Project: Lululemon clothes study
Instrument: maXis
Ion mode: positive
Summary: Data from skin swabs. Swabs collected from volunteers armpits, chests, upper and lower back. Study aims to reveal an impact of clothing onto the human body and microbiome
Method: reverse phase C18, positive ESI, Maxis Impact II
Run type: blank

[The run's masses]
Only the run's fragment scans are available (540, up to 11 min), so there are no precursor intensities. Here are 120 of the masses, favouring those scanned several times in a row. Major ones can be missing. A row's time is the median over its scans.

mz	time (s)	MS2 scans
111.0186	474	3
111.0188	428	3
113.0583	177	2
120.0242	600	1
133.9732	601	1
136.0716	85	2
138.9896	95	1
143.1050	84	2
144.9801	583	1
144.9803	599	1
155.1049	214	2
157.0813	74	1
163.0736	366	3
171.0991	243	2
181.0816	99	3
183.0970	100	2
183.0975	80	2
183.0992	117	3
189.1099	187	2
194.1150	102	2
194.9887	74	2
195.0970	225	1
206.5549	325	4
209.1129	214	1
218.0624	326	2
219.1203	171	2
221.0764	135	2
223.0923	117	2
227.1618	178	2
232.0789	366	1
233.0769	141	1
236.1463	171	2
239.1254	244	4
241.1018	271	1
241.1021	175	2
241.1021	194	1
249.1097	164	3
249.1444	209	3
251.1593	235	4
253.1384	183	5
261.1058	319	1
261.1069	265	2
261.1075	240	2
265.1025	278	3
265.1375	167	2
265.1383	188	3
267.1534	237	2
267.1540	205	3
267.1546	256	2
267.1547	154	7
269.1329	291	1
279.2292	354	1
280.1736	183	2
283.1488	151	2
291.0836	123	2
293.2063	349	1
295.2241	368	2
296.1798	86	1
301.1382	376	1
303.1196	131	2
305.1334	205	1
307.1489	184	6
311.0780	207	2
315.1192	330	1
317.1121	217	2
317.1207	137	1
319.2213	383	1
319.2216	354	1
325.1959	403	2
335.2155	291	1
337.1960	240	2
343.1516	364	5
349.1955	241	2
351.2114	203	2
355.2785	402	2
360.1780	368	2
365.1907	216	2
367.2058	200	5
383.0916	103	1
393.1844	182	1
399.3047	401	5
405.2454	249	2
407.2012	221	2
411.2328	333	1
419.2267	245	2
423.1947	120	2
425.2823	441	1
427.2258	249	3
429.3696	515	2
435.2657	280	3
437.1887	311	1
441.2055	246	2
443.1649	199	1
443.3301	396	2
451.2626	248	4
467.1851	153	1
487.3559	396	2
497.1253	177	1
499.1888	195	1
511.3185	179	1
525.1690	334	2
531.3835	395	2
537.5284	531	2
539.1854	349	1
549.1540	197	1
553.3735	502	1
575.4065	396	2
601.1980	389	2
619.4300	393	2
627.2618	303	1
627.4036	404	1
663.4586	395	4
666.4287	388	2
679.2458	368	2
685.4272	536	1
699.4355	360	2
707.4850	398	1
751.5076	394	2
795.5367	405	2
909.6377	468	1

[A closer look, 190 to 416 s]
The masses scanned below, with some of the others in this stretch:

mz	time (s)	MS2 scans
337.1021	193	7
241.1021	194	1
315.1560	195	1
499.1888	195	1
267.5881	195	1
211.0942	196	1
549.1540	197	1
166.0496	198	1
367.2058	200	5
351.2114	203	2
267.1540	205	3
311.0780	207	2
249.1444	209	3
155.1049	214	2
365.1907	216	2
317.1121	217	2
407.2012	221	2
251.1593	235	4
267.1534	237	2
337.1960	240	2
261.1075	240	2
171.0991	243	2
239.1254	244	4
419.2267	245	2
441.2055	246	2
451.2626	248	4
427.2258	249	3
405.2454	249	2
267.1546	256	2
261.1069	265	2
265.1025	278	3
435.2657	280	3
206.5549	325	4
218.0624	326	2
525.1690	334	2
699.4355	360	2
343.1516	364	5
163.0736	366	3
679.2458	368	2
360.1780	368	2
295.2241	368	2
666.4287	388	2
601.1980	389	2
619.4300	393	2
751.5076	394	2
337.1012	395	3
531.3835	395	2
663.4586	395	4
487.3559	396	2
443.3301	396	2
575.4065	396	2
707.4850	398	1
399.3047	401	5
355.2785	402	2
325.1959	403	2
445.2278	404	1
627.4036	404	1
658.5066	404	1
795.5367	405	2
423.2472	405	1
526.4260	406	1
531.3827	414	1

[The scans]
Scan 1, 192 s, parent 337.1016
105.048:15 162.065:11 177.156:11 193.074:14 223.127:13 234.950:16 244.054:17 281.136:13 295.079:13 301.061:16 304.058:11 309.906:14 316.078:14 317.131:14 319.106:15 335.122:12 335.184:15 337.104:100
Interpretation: Tentative composition C18H18NaO5+. Another ion of the same compound would help confirm this. Some main peaks are unassigned, so the spectrum may be mixed.

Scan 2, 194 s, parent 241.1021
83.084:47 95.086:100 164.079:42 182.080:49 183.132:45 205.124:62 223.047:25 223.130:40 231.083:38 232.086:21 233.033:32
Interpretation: Tentative composition C10H18NaO5+. Another ion of the same compound would help confirm this.

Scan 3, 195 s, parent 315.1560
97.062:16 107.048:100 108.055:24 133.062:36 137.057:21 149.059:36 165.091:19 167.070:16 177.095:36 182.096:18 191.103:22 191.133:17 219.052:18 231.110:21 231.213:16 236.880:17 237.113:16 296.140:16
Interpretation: Ion formula C19H23O4+; adduct and structure open. A better scan would help confirm this. Some main peaks are unassigned, so the spectrum may be mixed.

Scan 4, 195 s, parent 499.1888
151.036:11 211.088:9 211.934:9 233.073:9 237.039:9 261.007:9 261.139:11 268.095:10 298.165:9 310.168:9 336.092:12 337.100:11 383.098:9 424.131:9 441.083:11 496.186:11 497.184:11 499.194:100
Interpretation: Tentative composition C25H32NaO9+. Another ion of the same compound would help confirm this.

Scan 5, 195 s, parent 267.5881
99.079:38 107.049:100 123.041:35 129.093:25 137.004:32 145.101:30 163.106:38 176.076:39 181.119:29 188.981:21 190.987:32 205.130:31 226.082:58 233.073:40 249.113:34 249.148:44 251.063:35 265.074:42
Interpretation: Unassigned.

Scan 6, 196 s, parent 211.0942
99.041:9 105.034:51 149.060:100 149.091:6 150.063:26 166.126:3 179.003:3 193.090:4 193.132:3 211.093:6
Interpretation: [M+H]+ of C11H14O4, probably 2-(2-Hydroxyethoxy)ethyl benzoate, O=C(OCCOCCO)c1ccccc1. Estimated probability 0.73. Class: Benzene and substituted derivatives. A better scan would help confirm this.
Candidates for C11H14O4 [M+H]+, with the chance of each:
  73% 2-(2-Hydroxyethoxy)ethyl benzoate, O=C(OCCOCCO)c1ccccc1
  27% other
Peak assignments:
  m/z 149.060 C9H9O2+
  m/z 105.034 C7H5O+ benzoyl

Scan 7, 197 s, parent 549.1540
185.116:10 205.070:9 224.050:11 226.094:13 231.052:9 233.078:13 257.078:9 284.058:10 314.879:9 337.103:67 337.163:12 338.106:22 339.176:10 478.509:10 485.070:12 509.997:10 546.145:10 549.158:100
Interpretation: Ion C24H30NaO13+, likely [M+Na]+ of C24H30O13; structure open. Another ion of the same compound would help confirm this. Estimated probability 0.77.
Peak assignments:
  m/z 549.158 C24H30NaO13+ precursor
  m/z 337.103 C18H18NaO5+
  m/z 257.078 C13H14NaO4+
  m/z 233.078 C11H14NaO4+
  m/z 231.052 C9H11O7+

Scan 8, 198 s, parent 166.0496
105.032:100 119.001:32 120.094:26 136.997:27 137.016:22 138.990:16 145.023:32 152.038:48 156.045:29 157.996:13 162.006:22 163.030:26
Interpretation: Tentative composition C8H8NO3+. Some main peaks are unassigned, so the spectrum may be mixed.

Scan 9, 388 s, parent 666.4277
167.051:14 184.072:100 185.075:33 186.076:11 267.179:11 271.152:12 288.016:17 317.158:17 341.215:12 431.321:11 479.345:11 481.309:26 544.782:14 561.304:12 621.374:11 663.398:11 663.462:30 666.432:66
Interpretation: Ion formula C33H65NO10P+; adduct and structure open. A better scan would help confirm this.

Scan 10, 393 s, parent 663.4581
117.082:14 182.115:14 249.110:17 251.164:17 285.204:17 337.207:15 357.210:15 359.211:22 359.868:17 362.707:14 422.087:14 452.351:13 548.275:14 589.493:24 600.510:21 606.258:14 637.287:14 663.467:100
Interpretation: Tentative composition C33H68NaO11+. Another ion of the same compound would help confirm this. Some main peaks are unassigned, so the spectrum may be mixed.

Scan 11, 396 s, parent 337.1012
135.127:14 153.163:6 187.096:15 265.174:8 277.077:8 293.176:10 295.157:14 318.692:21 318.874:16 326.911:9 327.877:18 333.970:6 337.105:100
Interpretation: Tentative composition C18H18NaO5+. Another ion of the same compound would help confirm this.

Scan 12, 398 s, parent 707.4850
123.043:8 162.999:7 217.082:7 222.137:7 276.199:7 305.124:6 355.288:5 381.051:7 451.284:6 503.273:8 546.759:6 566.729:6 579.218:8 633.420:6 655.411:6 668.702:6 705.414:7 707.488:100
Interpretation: Tentative composition C35H72NaO12+. Another ion of the same compound would help confirm this.

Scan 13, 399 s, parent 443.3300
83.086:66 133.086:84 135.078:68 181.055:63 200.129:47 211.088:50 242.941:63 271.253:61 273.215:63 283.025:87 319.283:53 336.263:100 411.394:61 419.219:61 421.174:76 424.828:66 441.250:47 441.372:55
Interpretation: Tentative composition C23H48NaO6+. Another ion of the same compound would help confirm this.

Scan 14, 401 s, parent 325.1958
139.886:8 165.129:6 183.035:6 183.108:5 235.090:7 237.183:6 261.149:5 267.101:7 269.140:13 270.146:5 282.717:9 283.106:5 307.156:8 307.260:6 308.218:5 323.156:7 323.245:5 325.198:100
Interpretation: Tentative composition C16H30NaO5+. Another ion of the same compound would help confirm this.

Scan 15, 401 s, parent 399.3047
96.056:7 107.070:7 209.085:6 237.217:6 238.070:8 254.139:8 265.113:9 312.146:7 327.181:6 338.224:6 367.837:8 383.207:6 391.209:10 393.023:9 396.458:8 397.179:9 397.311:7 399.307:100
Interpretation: Tentative composition C21H44NaO5+. Another ion of the same compound would help confirm this.

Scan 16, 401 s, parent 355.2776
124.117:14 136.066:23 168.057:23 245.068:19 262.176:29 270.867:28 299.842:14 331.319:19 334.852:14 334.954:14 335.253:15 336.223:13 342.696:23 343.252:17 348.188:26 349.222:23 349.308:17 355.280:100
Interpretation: Tentative composition C19H40NaO4+. Another ion of the same compound would help confirm this. Some main peaks are unassigned, so the spectrum may be mixed.

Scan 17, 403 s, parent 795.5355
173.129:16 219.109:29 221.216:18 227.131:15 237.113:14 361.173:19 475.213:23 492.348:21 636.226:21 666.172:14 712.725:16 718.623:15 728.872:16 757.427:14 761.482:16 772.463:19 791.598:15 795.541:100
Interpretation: Tentative composition C39H80NaO14+. A better scan would help confirm this. Some main peaks are unassigned, so the spectrum may be mixed.

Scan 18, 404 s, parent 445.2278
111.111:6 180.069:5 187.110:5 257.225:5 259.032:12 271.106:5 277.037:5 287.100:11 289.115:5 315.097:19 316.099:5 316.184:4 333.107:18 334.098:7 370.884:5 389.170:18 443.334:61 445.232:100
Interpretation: Tentative composition C20H39NaO7P+. A better scan would help confirm this. Estimated probability 0.72.
Candidates for C20H39O7P [M+Na]+, with the chance of each:
  41% dibutyl 2-dibutoxyphosphorylbutanedioate, CCCCOC(=O)CC(C(=O)OCCCC)P(=O)(OCCCC)OCCCC
  59% other
Peak assignments:
  m/z 445.232 C20H39NaO7P+ precursor
  m/z 389.170 C16H31NaO7P+
  m/z 333.107 C12H23NaO7P+
  m/z 315.097 C12H21NaO6P+
  m/z 289.115 C11H23NaO5P+
  m/z 287.100 C11H21NaO5P+
  m/z 271.106 C11H21NaO4P+
  m/z 259.032 C8H13NaO6P+

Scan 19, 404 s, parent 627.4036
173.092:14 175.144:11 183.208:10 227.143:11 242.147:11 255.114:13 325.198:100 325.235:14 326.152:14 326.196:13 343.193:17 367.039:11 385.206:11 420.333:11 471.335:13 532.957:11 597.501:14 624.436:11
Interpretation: Tentatively dibutyl 2-butoxybutanedioate, CCCCOC(=O)CC(OCCCC)C(=O)OCCCC (C16H30O5, [2M+Na]+). Another ion of the same compound would help confirm this. Estimated probability 0.52.
Peak assignments:
  m/z 385.206 C16H33O10+
  m/z 173.092 C10H14NaO+

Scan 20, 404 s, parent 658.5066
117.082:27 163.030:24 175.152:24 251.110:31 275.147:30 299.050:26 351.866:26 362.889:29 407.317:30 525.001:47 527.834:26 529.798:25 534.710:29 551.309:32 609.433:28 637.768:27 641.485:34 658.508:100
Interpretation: Tentative composition C33H72NO11+. A better scan would help confirm this. Some main peaks are unassigned, so the spectrum may be mixed.

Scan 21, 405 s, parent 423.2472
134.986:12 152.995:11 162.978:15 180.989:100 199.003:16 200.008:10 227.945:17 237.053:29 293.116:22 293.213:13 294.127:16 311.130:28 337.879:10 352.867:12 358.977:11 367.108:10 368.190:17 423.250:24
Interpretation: Ion C20H40O7P+, likely [M+H]+ of C20H39O7P; structure open. A better scan would help confirm this. Estimated probability 0.76.
Candidates for C20H39O7P [M+H]+, with the chance of each:
  28% dibutyl 2-dibutoxyphosphorylbutanedioate, CCCCOC(=O)CC(C(=O)OCCCC)P(=O)(OCCCC)OCCCC
  12% (1,4-dioctoxy-1,4-dioxobutan-2-yl)phosphonic acid, CCCCCCCCOC(=O)CC(C(=O)OCCCCCCCC)P(=O)(O)O
  60% other
Peak assignments:
  m/z 423.250 C20H40O7P+ precursor
  m/z 293.213 C18H29O3+
  m/z 293.116 C12H22O6P+
  m/z 237.053 C8H14O6P+
  m/z 180.989 C4H6O6P+
  m/z 162.978 C4H4O5P+
  m/z 152.995 C3H6O5P+
  m/z 134.986 C3H4O4P+

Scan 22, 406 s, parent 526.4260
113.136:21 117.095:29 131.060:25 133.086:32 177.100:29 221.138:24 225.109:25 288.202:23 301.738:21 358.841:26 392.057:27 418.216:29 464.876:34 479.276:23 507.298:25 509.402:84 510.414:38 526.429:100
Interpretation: Tentative composition C27H60NO8+. A better scan would help confirm this. Some main peaks are unassigned, so the spectrum may be mixed.

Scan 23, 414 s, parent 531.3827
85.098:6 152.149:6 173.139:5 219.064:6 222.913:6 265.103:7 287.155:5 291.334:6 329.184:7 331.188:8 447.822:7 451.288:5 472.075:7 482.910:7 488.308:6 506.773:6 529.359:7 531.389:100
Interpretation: Tentative composition C27H56NaO8+. Another ion of the same compound would help confirm this.

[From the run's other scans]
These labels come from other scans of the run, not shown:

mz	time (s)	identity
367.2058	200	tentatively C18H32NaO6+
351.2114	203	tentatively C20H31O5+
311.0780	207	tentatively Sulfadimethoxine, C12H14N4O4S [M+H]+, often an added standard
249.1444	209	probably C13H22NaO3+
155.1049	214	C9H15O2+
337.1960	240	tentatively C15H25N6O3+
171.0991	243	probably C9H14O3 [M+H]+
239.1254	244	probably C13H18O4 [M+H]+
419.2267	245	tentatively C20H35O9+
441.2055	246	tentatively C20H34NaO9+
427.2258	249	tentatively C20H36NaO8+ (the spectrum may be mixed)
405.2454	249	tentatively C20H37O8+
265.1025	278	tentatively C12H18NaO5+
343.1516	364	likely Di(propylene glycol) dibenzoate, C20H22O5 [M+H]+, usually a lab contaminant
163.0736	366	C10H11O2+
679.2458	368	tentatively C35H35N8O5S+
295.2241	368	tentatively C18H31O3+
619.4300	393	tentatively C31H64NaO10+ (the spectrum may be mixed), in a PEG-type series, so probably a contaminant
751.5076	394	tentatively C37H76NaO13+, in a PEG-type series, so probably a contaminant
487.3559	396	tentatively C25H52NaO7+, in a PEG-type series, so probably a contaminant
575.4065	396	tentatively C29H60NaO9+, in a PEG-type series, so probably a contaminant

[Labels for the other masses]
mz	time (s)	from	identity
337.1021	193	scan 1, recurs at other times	tentatively C18H18NaO5+ (the spectrum may be mixed) (perhaps background, or a peak's tail)
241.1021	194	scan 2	tentatively C10H18NaO5+
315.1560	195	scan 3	probably C19H23O4+ (the spectrum may be mixed)
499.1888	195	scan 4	tentatively C25H32NaO9+
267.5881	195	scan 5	unlabelled
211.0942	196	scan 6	likely 2-(2-Hydroxyethoxy)ethyl benzoate, C11H14O4 [M+H]+, usually a lab contaminant
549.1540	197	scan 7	probably C24H30O13 [M+Na]+
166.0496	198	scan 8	tentatively C8H8NO3+ (the spectrum may be mixed)
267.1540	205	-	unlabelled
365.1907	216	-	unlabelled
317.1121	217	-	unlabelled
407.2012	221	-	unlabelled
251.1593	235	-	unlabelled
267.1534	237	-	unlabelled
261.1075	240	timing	probably [M+Na]+ of the molecule that gives 239.1254 (C13H18O4)
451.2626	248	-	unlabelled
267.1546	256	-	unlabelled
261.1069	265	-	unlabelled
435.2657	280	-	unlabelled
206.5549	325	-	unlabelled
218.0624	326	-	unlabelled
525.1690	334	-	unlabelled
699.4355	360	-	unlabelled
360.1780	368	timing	probably [M+NH4]+ of the molecule that gives 343.1516 (likely Di(propylene glycol) dibenzoate), usually a lab contaminant
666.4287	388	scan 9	probably C33H65NO10P+
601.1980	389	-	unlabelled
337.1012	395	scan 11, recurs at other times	tentatively C18H18NaO5+ (perhaps background, or a peak's tail)
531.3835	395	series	probably an ethoxylated polymer, one of a series with steps of C2H4O
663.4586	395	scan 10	tentatively C33H68NaO11+ (the spectrum may be mixed), in a PEG-type series, so probably a contaminant
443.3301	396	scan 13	tentatively C23H48NaO6+, in a PEG-type series, so probably a contaminant
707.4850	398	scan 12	tentatively C35H72NaO12+, in a PEG-type series, so probably a contaminant
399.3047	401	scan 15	tentatively C21H44NaO5+, in a PEG-type series, so probably a contaminant
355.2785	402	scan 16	tentatively C19H40NaO4+ (the spectrum may be mixed), in a PEG-type series, so probably a contaminant
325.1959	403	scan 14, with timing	probably [M+Na]+ of the molecule that gives 627.4036 (tentatively dibutyl 2-butoxybutanedioate), usually a lab contaminant
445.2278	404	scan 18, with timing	probably [M+Na]+ of the molecule that gives 423.2472 (C20H39O7P)
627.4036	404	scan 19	tentatively dibutyl 2-butoxybutanedioate, C16H30O5 [2M+Na]+, usually a lab contaminant
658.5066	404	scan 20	tentatively C33H72NO11+ (the spectrum may be mixed)
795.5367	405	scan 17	tentatively C39H80NaO14+ (the spectrum may be mixed), in a PEG-type series, so probably a contaminant
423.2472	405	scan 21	probably C20H39O7P [M+H]+
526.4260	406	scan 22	tentatively C27H60NO8+ (the spectrum may be mixed)
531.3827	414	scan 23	tentatively C27H56NaO8+, in a PEG-type series, so probably a contaminant

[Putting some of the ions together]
- At 244 s, 2 masses probably come from one molecule, C13H18O4: 239.1254 [M+H]+ and 261.1075 [M+Na]+.
- At 364 s, 2 masses probably come from one molecule, likely Di(propylene glycol) dibenzoate (C20H22O5), usually a lab contaminant: 343.1516 [M+H]+ and 360.1780 [M+NH4]+.
- At 404 s, 2 masses probably come from one molecule, tentatively dibutyl 2-butoxybutanedioate (C16H30O5), usually a lab contaminant: 627.4036 [2M+Na]+ and 325.1959 [M+Na]+.
- At 405 s, 2 masses probably come from one molecule, C20H39O7P: 423.2472 [M+H]+ and 445.2278 [M+Na]+.